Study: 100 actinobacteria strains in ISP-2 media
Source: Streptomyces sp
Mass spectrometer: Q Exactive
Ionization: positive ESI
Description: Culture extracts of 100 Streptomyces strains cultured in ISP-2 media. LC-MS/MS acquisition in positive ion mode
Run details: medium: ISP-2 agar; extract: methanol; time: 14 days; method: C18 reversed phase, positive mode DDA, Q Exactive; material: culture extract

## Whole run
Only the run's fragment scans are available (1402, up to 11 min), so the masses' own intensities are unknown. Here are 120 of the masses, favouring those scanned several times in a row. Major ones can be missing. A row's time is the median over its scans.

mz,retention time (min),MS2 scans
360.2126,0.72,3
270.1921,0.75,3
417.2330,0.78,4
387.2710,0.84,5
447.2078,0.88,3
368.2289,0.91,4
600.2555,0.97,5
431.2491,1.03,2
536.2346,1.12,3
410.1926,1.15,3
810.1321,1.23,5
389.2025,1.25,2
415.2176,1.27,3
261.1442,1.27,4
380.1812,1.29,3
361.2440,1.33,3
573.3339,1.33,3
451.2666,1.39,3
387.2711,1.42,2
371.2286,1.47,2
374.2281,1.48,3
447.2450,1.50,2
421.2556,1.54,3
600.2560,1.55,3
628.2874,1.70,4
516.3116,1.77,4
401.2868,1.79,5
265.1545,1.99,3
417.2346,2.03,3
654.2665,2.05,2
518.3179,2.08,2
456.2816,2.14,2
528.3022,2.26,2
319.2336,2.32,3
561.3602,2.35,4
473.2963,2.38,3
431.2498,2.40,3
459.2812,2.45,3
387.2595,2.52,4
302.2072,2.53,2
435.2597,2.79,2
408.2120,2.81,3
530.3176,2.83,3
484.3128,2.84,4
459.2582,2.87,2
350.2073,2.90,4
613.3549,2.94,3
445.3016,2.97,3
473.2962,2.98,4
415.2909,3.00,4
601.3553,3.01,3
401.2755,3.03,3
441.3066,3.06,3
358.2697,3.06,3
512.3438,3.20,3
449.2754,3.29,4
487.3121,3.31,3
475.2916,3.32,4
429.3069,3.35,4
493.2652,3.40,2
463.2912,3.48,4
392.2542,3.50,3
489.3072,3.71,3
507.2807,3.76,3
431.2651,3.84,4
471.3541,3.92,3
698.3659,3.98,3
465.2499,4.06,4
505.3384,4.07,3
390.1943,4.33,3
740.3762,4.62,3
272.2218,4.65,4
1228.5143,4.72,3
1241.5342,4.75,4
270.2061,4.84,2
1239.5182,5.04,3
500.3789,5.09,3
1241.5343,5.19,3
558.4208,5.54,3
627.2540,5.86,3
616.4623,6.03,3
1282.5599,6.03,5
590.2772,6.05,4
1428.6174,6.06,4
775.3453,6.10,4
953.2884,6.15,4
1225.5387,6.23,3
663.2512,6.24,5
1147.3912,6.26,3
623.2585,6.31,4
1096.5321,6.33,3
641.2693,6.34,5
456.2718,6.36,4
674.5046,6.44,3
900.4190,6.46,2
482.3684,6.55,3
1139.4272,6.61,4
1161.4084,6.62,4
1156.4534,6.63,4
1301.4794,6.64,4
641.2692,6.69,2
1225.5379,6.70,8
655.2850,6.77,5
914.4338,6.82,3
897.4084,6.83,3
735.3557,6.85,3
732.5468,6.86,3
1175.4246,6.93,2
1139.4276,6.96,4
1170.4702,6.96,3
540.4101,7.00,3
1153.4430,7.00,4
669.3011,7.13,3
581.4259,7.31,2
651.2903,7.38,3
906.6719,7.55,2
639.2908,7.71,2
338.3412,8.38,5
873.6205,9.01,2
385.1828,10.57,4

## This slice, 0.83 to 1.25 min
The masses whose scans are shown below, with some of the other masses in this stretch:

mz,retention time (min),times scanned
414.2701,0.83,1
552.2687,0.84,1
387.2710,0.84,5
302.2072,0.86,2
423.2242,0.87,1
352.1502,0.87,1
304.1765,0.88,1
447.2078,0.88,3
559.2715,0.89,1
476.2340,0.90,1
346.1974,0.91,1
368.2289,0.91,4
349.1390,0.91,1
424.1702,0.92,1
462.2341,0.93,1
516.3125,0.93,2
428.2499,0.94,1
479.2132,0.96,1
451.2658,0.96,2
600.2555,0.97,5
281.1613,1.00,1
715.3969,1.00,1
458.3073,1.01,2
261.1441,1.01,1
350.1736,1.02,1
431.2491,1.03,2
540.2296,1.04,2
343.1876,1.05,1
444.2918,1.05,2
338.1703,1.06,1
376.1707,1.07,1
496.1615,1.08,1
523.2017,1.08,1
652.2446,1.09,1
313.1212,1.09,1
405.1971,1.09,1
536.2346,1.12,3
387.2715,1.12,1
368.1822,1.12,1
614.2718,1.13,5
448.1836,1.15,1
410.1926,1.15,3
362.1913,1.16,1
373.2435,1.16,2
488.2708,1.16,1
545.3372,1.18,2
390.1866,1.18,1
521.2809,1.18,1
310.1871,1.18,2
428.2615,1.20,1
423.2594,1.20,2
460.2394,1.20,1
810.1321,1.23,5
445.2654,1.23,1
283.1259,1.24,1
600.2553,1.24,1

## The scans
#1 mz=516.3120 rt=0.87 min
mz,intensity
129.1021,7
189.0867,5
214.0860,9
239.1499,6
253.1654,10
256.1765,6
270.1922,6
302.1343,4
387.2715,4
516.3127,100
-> Ion C22H42N7O7+, likely [M+H]+ of C22H41N7O7; structure open. A better scan would help confirm this. Confidence 0.79.
Assigned peaks:
  129.1021: C6H13N2O+
  189.0867: C7H13N2O4+
  214.0860: C13H12NO2+
  256.1765: C11H22N5O2+
  270.1922: C12H24N5O2+
  302.1343: C12H20N3O6+
  387.2715: C17H35N6O4+
  516.3127: C22H42N7O7+ (precursor)

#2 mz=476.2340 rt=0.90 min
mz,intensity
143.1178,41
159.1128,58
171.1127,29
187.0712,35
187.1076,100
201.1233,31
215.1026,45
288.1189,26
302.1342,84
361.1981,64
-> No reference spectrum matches. Formula: undetermined.

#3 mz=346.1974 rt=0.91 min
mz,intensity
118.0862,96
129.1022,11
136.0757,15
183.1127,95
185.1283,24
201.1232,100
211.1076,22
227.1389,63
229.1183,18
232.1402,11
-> [M+H]+ of C15H27N3O6; a weak lead is Glu-Val-Val, CC(C)C(NC(=O)C(NC(=O)C(N)CCC(=O)O)C(C)C)C(=O)O or something close to it. Confidence 0.52.
Assigned peaks:
  118.0862: C5H12NO2+
  129.1022: C6H13N2O+
  136.0757: C8H10NO+
  183.1127: C9H15N2O2+
  185.1283: C9H17N2O2+
  201.1232: C9H17N2O3+
  211.1076: C10H15N2O3+
  227.1389: C11H19N2O3+
  229.1183: C10H17N2O4+

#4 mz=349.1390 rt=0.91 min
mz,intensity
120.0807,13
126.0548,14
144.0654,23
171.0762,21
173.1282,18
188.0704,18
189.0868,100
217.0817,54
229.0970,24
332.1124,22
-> Ion C17H21N2O6+, likely [M+H]+ of C17H20N2O6; structure open. Confidence 0.73.
Assigned peaks:
  120.0807: C8H10N+
  126.0548: C6H8NO2+
  144.0654: C6H10NO3+
  171.0762: C7H11N2O3+
  188.0704: C11H10NO2+
  189.0868: C7H13N2O4+
  217.0817: C8H13N2O5+
  229.0970: C13H13N2O2+
  332.1124: C17H18NO6+ (loss of NH3)
Possible structures for C17H20N2O6 [M+H]+ (probability):
  O=C(O)CCCC(NC(Cc1c[nH]c2ccccc12)C(=O)O)C(=O)O (25%)
  not listed (75%)

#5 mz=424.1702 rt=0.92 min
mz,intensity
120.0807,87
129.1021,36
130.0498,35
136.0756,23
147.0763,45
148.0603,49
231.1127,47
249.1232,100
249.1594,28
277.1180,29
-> [M+H]+ of C19H25N3O8; a weak lead is Phe-Glu-Glu, NC(Cc1ccccc1)C(=O)NC(CCC(=O)O)C(=O)NC(CCC(=O)O)C(=O)O or something close to it. Confidence 0.52.
Assigned peaks:
  120.0807: C8H10N+
  129.1021: C6H13N2O+
  130.0498: C5H8NO3+
  136.0756: C8H10NO+
  147.0763: C5H11N2O3+
  148.0603: C5H10NO4+
  231.1127: C13H15N2O2+
  249.1232: C13H17N2O3+
  249.1594: C14H21N2O2+
  277.1180: C14H17N2O4+
Possible structures for C19H25N3O8 [M+H]+ (probability):
  Phe-Glu-Glu, NC(Cc1ccccc1)C(=O)NC(CCC(=O)O)C(=O)NC(CCC(=O)O)C(=O)O (35%)
  not listed (65%)

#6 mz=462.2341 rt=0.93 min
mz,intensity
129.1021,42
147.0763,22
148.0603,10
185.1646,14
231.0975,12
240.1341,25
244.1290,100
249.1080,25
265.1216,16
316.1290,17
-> Tentative composition C22H32N5O6+. Confidence 0.83.
Assigned peaks:
  129.1021: C6H13N2O+
  147.0763: C5H11N2O3+
  148.0603: C5H10NO4+
  185.1646: C10H21N2O+
  231.0975: C9H15N2O5+
  240.1341: C11H18N3O3+
  244.1290: C10H18N3O4+
  249.1080: C9H17N2O6+
  265.1216: C18H17O2+
  316.1290: C16H18N3O4+

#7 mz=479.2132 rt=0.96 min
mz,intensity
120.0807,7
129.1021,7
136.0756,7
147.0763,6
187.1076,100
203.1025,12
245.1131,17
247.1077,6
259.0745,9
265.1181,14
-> Tentative composition C22H31N4O8+. Confidence 0.59.
Assigned peaks:
  120.0807: C8H10N+
  129.1021: C6H13N2O+
  136.0756: C8H10NO+
  147.0763: C5H11N2O3+
  187.1076: C8H15N2O3+
  203.1025: C8H15N2O4+
  245.1131: C10H17N2O5+
  247.1077: C13H15N2O3+
  259.0745: C18H11O2+
  265.1181: C13H17N2O4+
Possible structures for C22H30N4O8 [M+H]+ (probability):
  CC(NC(=O)C1CCCN1C(=O)C(Cc1ccc(O)cc1)NC(=O)C(N)CCC(=O)O)C(=O)O (in silico) (5%)
  CC(NC(=O)C1CCCN1C(=O)C(CCC(=O)O)NC(=O)C(N)Cc1ccc(O)cc1)C(=O)O (in silico) (3%)
  CC(NC(=O)C1CCCN1C(=O)C(Cc1ccc(O)cc1)NC(=O)CCC(N)C(=O)O)C(=O)O (in silico) (3%)
  not listed (89%)

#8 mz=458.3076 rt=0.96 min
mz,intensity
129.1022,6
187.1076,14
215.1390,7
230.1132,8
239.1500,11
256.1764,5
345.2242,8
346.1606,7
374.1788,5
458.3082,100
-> Tentative composition C20H40N7O5+. Confidence 0.56.
Assigned peaks:
  129.1022: C6H13N2O+
  187.1076: C8H15N2O3+
  215.1390: C10H19N2O3+
  230.1132: C9H16N3O4+
  239.1500: C11H19N4O2+
  256.1764: C11H22N5O2+
  345.2242: C14H29N6O4+
  458.3082: C20H40N7O5+ (precursor)

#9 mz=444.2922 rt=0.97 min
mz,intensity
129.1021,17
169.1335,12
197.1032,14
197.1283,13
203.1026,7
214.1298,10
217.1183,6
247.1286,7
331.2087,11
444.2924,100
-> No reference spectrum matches. Formula: undetermined.

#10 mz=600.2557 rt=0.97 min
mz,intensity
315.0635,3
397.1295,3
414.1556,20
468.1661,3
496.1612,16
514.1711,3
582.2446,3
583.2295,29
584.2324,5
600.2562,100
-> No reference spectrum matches. Formula candidates: C30H38N3O10+ 0.53. Under C30H38N3O10+: assigned ions: 583.2295 C30H35N2O10+, 582.2446 C30H36N3O9+, 514.1711 C26H28NO10+, 496.1612 C26H26NO9+, 468.1661 C25H26NO8+, 414.1556 C22H24NO7+, 397.1295 C22H21O7+. Losses from the precursor: NH3 to 583.2295, H2O to 582.2446.

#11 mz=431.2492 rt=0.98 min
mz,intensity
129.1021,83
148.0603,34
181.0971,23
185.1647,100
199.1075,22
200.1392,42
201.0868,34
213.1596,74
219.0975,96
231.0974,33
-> Tentative composition C19H35N4O7+. Confidence 0.57.
Assigned peaks:
  129.1021: C6H13N2O+
  148.0603: C5H10NO4+
  181.0971: C9H13N2O2+
  185.1647: C10H21N2O+
  199.1075: C9H15N2O3+
  200.1392: C9H18N3O2+
  201.0868: C8H13N2O4+
  213.1596: C11H21N2O2+
  219.0975: C8H15N2O5+
  231.0974: C9H15N2O5+

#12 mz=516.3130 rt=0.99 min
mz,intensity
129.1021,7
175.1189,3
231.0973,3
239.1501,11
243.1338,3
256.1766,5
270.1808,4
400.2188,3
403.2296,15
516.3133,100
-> Ion C22H42N7O7+, likely [M+H]+ of C22H41N7O7; structure open. Confidence 0.94.
Assigned peaks:
  129.1021: C6H13N2O+
  175.1189: C6H15N4O2+
  231.0973: C9H15N2O5+
  243.1338: C11H19N2O4+
  256.1766: C11H22N5O2+
  270.1808: C13H24N3O3+
  400.2188: C17H30N5O6+
  403.2296: C16H31N6O6+
  516.3133: C22H42N7O7+ (precursor)

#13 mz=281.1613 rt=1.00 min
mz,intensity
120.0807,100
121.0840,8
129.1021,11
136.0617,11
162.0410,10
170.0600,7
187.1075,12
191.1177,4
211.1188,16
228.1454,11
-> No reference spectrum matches. Formula candidates: C13H21N4O3+ 0.09. By mass alone: 120.0807 C8H10N+. Possible markers: 120.0807 (phenylalanine immonium).

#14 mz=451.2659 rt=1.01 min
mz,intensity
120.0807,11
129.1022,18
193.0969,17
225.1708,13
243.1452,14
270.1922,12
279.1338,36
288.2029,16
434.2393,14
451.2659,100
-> Tentative composition C21H35N6O5+. Confidence 0.84.
Assigned peaks:
  120.0807: C8H10N+
  129.1022: C6H13N2O+
  193.0969: C10H13N2O2+
  225.1708: C11H21N4O+
  243.1452: C10H19N4O3+
  270.1922: C12H24N5O2+
  279.1338: C14H19N2O4+
  288.2029: C12H26N5O3+
  434.2393: C21H32N5O5+ (loss of NH3)
  451.2659: C21H35N6O5+ (precursor)
Possible structures for C21H34N6O5 [M+H]+ (probability):
  arginyl-isoleucyl-tyrosine, CCC(C)C(NC(=O)C(N)CCCNC(=N)N)C(=O)NC(Cc1ccc(O)cc1)C(=O)O (9%)
  Arg-Leu-Tyr, CC(C)CC(NC(=O)C(N)CCCN=C(N)N)C(=O)NC(Cc1ccc(O)cc1)C(=O)O (6%)
  Leu-Arg-Tyr, CC(C)CC(N)C(=O)NC(CCCN=C(N)N)C(=O)NC(Cc1ccc(O)cc1)C(=O)O (5%)
  Ile-Arg-Tyr, CCC(C)C(N)C(=O)NC(CCCN=C(N)N)C(=O)NC(Cc1ccc(O)cc1)C(=O)O (3%)
  not listed (77%)

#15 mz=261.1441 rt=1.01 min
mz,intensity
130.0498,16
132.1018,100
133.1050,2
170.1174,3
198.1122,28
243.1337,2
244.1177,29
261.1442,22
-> [M+H]+ of C11H20N2O5; a weak lead is gamma-Glutamylleucine, CC(C)CC(NC(=O)CCC(N)C(=O)O)C(=O)O or something close to it. Confidence 0.67. Likely class: Carboxylic acids and derivatives.
Assigned peaks:
  130.0498: C5H8NO3+
  132.1018: C6H14NO2+
  198.1122: C10H16NO3+ (loss of CH5NO2)
  244.1177: C11H18NO5+ (loss of NH3)
  261.1442: C11H21N2O5+ (precursor)

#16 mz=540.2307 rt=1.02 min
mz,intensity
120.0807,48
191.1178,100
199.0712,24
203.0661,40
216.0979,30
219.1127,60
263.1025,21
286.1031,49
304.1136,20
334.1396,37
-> Ion C23H34N5O10+, likely [M+H]+ of C23H33N5O10; structure open. Confidence 1.00. Likely class: Polypeptides.
Assigned peaks:
  120.0807: C8H10N+
  191.1178: C11H15N2O+
  199.0712: C8H11N2O4+
  203.0661: C7H11N2O5+
  216.0979: C8H14N3O4+
  219.1127: C12H15N2O2+
  263.1025: C13H15N2O4+
  286.1031: C11H16N3O6+
  304.1136: C11H18N3O7+
  334.1396: C16H20N3O5+

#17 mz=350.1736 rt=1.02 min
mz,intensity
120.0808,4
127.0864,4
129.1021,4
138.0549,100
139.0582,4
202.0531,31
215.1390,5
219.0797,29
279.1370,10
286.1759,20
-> Ion C14H28N3O5S+, likely [M+H]+ of C14H27N3O5S; structure open. Confidence 0.78.
Assigned peaks:
  120.0808: C8H10N+
  127.0864: C6H11N2O+
  129.1021: C6H13N2O+
  138.0549: C7H8NO2+
  202.0531: C8H12NO3S+
  215.1390: C10H19N2O3+
  219.0797: C8H15N2O3S+
  279.1370: C11H23N2O4S+ (loss of C3H5NO)
  286.1759: C13H24N3O4+ (loss of CH4OS)

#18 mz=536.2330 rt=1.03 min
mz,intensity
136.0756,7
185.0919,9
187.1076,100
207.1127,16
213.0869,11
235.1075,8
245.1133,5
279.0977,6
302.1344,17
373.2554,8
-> Ion C24H34N5O9+, likely [M+H]+ of C24H33N5O9; structure open. Confidence 0.98. Likely class: Polypeptides.
Assigned peaks:
  136.0756: C8H10NO+
  185.0919: C8H13N2O3+
  187.1076: C8H15N2O3+
  207.1127: C11H15N2O2+
  213.0869: C9H13N2O4+
  235.1075: C12H15N2O3+
  245.1133: C10H17N2O5+
  279.0977: C13H15N2O5+
  302.1344: C12H20N3O6+
Possible structures for C24H33N5O9 [M+H]+ (probability):
  CC(N)C(=O)NC(Cc1ccc(O)cc1)C(=O)NC(CC(=O)O)C(=O)N1CCCC1C(=O)NC(C)C(=O)O (in silico) (16%)
  not listed (84%)

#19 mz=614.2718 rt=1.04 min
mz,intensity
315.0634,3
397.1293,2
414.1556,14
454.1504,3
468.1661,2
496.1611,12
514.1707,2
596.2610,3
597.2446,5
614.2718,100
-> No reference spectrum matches. Formula candidates: C31H40N3O10+ 0.29. Losses from the precursor: NH3 to 597.2446, H2O to 596.2610.

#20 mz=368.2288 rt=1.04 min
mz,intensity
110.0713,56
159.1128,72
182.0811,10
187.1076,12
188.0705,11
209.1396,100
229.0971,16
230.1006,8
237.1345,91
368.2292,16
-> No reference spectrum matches. Formula candidates: C17H30N5O4+ 0.19. By mass alone: 110.0713 C5H8N3+. Possible markers: 110.0713 (histidine immonium).

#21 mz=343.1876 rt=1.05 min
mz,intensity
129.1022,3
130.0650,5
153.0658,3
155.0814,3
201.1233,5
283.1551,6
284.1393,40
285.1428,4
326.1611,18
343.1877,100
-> Ion C17H23N6O2+, likely [M+H]+ of C17H22N6O2; structure open. Confidence 0.95.
Assigned peaks:
  129.1022: C6H13N2O+
  130.0650: C9H8N+
  153.0658: C7H9N2O2+
  155.0814: C7H11N2O2+
  283.1551: C16H19N4O+ (loss of CH4N2O)
  284.1393: C16H18N3O2+ (loss of CH5N3)
  326.1611: C17H20N5O2+ (loss of NH3)
  343.1877: C17H23N6O2+ (precursor)
Possible structures for C17H22N6O2 [M+H]+ (probability):
  NC(N)=NCCCC1NC(=O)C(Cc2c[nH]c3ccccc23)NC1=O (17%)
  not listed (83%)

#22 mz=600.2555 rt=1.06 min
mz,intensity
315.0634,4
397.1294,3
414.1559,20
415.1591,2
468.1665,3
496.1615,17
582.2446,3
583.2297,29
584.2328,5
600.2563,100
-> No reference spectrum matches. Formula candidates: C30H38N3O10+ 0.62. Under C30H38N3O10+: fragment formulas: 583.2297 C30H35N2O10+, 582.2446 C30H36N3O9+, 496.1615 C26H26NO9+, 468.1665 C25H26NO8+, 414.1559 C22H24NO7+, 397.1294 C22H21O7+. Losses from the precursor: NH3 to 583.2297, H2O to 582.2446.

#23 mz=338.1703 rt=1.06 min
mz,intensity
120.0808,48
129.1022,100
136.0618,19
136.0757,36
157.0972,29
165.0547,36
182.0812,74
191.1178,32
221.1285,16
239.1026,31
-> Ion C16H24N3O5+, likely [M+H]+ of C16H23N3O5; structure open. Confidence 0.96.
Assigned peaks:
  120.0808: C8H10N+
  129.1022: C6H13N2O+
  136.0757: C8H10NO+
  157.0972: C7H13N2O2+
  165.0547: C9H9O3+
  182.0812: C9H12NO3+
  191.1178: C11H15N2O+
  221.1285: C12H17N2O2+
  239.1026: C11H15N2O4+ (loss of C5H9NO)
Possible structures for C16H23N3O5 [M+H]+ (probability):
  Val-Gly-Tyr, CC(C)C(N)C(=O)NCC(=O)NC(Cc1ccc(O)cc1)C(=O)O (45%)
  Gly-Val-Tyr, CC(C)C(NC(=O)CN)C(=O)NC(Cc1ccc(O)cc1)C(=O)O (13%)
  not listed (42%)

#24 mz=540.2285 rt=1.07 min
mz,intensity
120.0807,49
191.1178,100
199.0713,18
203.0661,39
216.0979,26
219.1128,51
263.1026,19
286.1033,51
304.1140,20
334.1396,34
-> Ion C23H34N5O10+, likely [M+H]+ of C23H33N5O10; structure open. Confidence 1.00. Likely class: Polypeptides.
Assigned peaks:
  120.0807: C8H10N+
  191.1178: C11H15N2O+
  199.0713: C8H11N2O4+
  203.0661: C7H11N2O5+
  216.0979: C8H14N3O4+
  219.1128: C12H15N2O2+
  263.1026: C13H15N2O4+
  286.1033: C11H16N3O6+
  304.1140: C11H18N3O7+
  334.1396: C16H20N3O5+

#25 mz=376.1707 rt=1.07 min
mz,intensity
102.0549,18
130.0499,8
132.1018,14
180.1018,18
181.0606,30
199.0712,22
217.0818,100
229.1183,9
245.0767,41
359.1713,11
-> Ion C15H26N3O8+, likely [M+H]+ of C15H25N3O8; structure open. Confidence 0.94.
Assigned peaks:
  102.0549: C4H8NO2+
  130.0499: C5H8NO3+
  132.1018: C6H14NO2+
  180.1018: C10H14NO2+
  181.0606: C8H9N2O3+
  199.0712: C8H11N2O4+
  217.0818: C8H13N2O5+
  229.1183: C10H17N2O4+
  245.0767: C9H13N2O6+

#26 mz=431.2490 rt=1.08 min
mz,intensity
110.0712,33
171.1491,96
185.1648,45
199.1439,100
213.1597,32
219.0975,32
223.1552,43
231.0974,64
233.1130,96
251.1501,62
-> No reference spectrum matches. Formula candidates: C19H35N4O7+ 0.08. By mass alone: 110.0712 C5H8N3+. Possible markers: 110.0712 (histidine immonium).

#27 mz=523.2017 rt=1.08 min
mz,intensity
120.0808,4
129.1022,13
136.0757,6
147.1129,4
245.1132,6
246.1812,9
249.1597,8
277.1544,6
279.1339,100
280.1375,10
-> Tentative composition C23H31N4O10+. Another ion of the same compound would help confirm this. Confidence 0.63.
Assigned peaks:
  120.0808: C8H10N+
  129.1022: C6H13N2O+
  136.0757: C8H10NO+
  245.1132: C10H17N2O5+
  246.1812: C11H24N3O3+
  249.1597: C14H21N2O2+
  277.1544: C15H21N2O3+
  279.1339: C14H19N2O4+

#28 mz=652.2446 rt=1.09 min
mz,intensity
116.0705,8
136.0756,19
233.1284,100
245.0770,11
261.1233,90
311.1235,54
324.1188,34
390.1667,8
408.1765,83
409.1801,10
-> Tentative composition C28H38N5O13+. Confidence 0.56.
Assigned peaks:
  116.0705: C5H10NO2+
  136.0756: C8H10NO+
  233.1284: C13H17N2O2+
  245.0770: C9H13N2O6+
  261.1233: C14H17N2O3+
  311.1235: C14H19N2O6+
  324.1188: C14H18N3O6+
  390.1667: C19H24N3O6+
  408.1765: C19H26N3O7+

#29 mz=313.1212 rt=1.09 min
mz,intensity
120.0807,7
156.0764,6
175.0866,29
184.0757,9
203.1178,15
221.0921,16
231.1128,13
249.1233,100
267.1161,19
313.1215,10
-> Ion C14H21N2O4S+, likely [M+H]+ of C14H20N2O4S; structure open. Confidence 0.94. Likely class: Carboxylic acids and derivatives.
Assigned peaks:
  120.0807: C8H10N+
  175.0866: C10H11N2O+
  184.0757: C12H10NO+
  203.1178: C12H15N2O+
  221.0921: C11H13N2O3+ (loss of C3H8OS)
  231.1128: C13H15N2O2+
  249.1233: C13H17N2O3+ (loss of CH4OS)
  267.1161: C13H19N2O2S+ (loss of CH2O2)
  313.1215: C14H21N2O4S+ (precursor)
Possible structures for C14H20N2O4S [M+H]+ (probability):
  CS(=O)CCC(N)C(=O)NC(Cc1ccccc1)C(=O)O (in silico) (22%)
  not listed (78%)

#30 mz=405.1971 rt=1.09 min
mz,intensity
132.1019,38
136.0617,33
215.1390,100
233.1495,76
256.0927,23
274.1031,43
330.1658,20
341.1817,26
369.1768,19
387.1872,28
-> Ion C16H29N4O8+, likely [M+H]+ of C16H28N4O8; structure open. Confidence 0.97.
Assigned peaks:
  132.1019: C6H14NO2+
  215.1390: C10H19N2O3+
  233.1495: C10H21N2O4+
  256.0927: C10H14N3O5+
  274.1031: C10H16N3O6+
  330.1658: C14H24N3O6+ (loss of C2H5NO2)
  341.1817: C15H25N4O5+ (loss of CH2O2 + H2O)
  369.1768: C16H25N4O6+ (loss of 2 H2O)
  387.1872: C16H27N4O7+ (loss of H2O)
Possible structures for C16H28N4O8 [M+H]+ (probability):
  CC(C)CC(NC(=O)C(NC(=O)C(CC(=O)O)NC(=O)CN)C(C)O)C(=O)O (in silico) (5%)
  CCC(C)C(NC(=O)C(NC(=O)C(CC(=O)O)NC(=O)CN)C(C)O)C(=O)O (in silico) (5%)
  not listed (90%)

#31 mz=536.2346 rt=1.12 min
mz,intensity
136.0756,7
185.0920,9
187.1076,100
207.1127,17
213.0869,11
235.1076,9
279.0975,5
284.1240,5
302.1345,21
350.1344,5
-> Ion C24H34N5O9+, likely [M+H]+ of C24H33N5O9; structure open. Confidence 0.99.
Assigned peaks:
  136.0756: C8H10NO+
  185.0920: C8H13N2O3+
  187.1076: C8H15N2O3+
  207.1127: C11H15N2O2+
  213.0869: C9H13N2O4+
  235.1076: C12H15N2O3+
  279.0975: C13H15N2O5+
  284.1240: C12H18N3O5+
  302.1345: C12H20N3O6+
  350.1344: C16H20N3O6+
Possible structures for C24H33N5O9 [M+H]+ (probability):
  CC(N)C(=O)NC(Cc1ccc(O)cc1)C(=O)NC(CC(=O)O)C(=O)N1CCCC1C(=O)NC(C)C(=O)O (in silico) (16%)
  not listed (84%)

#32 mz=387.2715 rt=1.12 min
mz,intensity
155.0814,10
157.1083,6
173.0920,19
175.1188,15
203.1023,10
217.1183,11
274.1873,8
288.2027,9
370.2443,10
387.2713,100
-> Composition C17H35N6O4+; not identified further. Confidence 0.99. Likely class: Polypeptides.
Assigned peaks:
  155.0814: C7H11N2O2+
  157.1083: C6H13N4O+
  173.0920: C7H13N2O3+
  175.1188: C6H15N4O2+
  203.1023: C8H15N2O4+
  217.1183: C9H17N2O4+
  274.1873: C11H24N5O3+
  288.2027: C12H26N5O3+ (loss of C5H9NO)
  370.2443: C17H32N5O4+ (loss of NH3)
  387.2713: C17H35N6O4+ (precursor)

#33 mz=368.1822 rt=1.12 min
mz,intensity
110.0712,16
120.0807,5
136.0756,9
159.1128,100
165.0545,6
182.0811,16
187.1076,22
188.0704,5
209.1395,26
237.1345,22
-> [M+H]+ of C17H25N3O6; a weak lead is Ser-Val-Tyr, CC(C)C(NC(=O)C(N)CO)C(=O)NC(Cc1ccc(O)cc1)C(=O)O or something close to it. Confidence 0.52.
Assigned peaks:
  110.0712: C5H8N3+
  120.0807: C8H10N+
  136.0756: C8H10NO+
  159.1128: C7H15N2O2+
  165.0545: C9H9O3+
  182.0811: C9H12NO3+
  187.1076: C8H15N2O3+
  188.0704: C11H10NO2+
  209.1395: C9H21O5+
  237.1345: C10H21O6+
Possible structures for C17H25N3O6 [M+H]+ (probability):
  Ser-Val-Tyr, CC(C)C(NC(=O)C(N)CO)C(=O)NC(Cc1ccc(O)cc1)C(=O)O (32%)
  Val-Ser-Tyr, CC(C)C(N)C(=O)NC(CO)C(=O)NC(Cc1ccc(O)cc1)C(=O)O (9%)
  not listed (59%)

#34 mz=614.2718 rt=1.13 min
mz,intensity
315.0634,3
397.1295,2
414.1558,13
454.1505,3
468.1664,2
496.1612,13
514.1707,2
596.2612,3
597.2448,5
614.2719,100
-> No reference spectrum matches. Formula candidates: C31H40N3O10+ 0.29. Losses from the precursor: NH3 to 597.2448, H2O to 596.2612.

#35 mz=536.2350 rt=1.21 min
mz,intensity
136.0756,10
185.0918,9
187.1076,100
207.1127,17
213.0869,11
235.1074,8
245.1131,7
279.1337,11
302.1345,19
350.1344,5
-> Ion C24H34N5O9+, likely [M+H]+ of C24H33N5O9; structure open. Confidence 0.98. Likely class: Polypeptides.
Assigned peaks:
  136.0756: C8H10NO+
  185.0918: C8H13N2O3+
  187.1076: C8H15N2O3+
  207.1127: C11H15N2O2+
  213.0869: C9H13N2O4+
  235.1074: C12H15N2O3+
  245.1131: C10H17N2O5+
  279.1337: C14H19N2O4+
  302.1345: C12H20N3O6+
  350.1344: C16H20N3O6+
Possible structures for C24H33N5O9 [M+H]+ (probability):
  CC(N)C(=O)NC(Cc1ccc(O)cc1)C(=O)NC(CC(=O)O)C(=O)N1CCCC1C(=O)NC(C)C(=O)O (in silico) (16%)
  not listed (84%)

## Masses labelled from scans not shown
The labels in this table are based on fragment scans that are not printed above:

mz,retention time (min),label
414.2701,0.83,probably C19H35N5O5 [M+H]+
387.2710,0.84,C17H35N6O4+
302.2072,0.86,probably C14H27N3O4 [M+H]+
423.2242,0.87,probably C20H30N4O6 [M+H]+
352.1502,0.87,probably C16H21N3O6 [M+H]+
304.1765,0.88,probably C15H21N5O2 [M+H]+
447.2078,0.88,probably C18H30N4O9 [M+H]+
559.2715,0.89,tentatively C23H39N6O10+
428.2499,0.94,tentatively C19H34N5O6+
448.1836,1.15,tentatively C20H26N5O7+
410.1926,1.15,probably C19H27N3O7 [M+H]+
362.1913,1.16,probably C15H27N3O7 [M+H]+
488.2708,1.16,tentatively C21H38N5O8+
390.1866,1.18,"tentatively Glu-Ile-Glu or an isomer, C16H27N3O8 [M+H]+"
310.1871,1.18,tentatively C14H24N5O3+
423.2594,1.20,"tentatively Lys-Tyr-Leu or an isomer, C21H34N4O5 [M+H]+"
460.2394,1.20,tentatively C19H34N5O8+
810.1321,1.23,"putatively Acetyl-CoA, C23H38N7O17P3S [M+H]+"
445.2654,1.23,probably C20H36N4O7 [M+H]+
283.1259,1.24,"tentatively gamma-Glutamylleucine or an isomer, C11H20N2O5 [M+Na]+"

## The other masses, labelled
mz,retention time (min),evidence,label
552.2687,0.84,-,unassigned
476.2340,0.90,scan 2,unassigned
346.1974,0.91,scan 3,"tentatively Glu-Val-Val or an isomer, C15H27N3O6 [M+H]+"
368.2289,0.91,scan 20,unassigned
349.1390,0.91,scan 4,probably C17H20N2O6 [M+H]+
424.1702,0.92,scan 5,"tentatively Phe-Glu-Glu or an isomer, C19H25N3O8 [M+H]+"
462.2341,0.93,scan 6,tentatively C22H32N5O6+
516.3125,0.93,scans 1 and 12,probably C22H41N7O7 [M+H]+
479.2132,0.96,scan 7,tentatively C22H31N4O8+
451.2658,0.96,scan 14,tentatively C21H35N6O5+
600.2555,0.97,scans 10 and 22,unassigned
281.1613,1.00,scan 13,unassigned
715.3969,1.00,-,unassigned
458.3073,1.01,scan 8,tentatively C20H40N7O5+
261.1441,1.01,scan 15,"tentatively gamma-Glutamylleucine or an isomer, C11H20N2O5 [M+H]+"
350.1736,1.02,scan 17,probably C14H27N3O5S [M+H]+
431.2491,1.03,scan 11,tentatively C19H35N4O7+
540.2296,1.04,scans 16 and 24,probably C23H33N5O10 [M+H]+
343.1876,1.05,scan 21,probably C17H22N6O2 [M+H]+
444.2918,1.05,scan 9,unassigned
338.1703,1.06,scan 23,probably C16H23N3O5 [M+H]+
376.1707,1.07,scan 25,probably C15H25N3O8 [M+H]+
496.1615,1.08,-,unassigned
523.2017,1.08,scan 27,tentatively C23H31N4O10+
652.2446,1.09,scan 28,tentatively C28H38N5O13+
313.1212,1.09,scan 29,probably C14H20N2O4S [M+H]+
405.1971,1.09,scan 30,probably C16H28N4O8 [M+H]+
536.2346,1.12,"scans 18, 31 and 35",probably C24H33N5O9 [M+H]+
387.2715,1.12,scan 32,C17H35N6O4+
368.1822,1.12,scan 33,"tentatively Ser-Val-Tyr or an isomer, C17H25N3O6 [M+H]+"
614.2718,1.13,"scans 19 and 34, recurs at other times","unassigned (perhaps background, or a peak's tail)"
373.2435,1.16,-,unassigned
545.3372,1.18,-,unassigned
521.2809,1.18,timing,probably [2M+H]+ of the molecule that gives 283.1259 (tentatively gamma-Glutamylleucine or an isomer)
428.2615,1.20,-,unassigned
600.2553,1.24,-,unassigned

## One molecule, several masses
- At 1.24 min, 2 masses probably come from one molecule, tentatively gamma-Glutamylleucine or an isomer (C11H20N2O5): 283.1259 [M+Na]+ and 521.2809 [2M+H]+.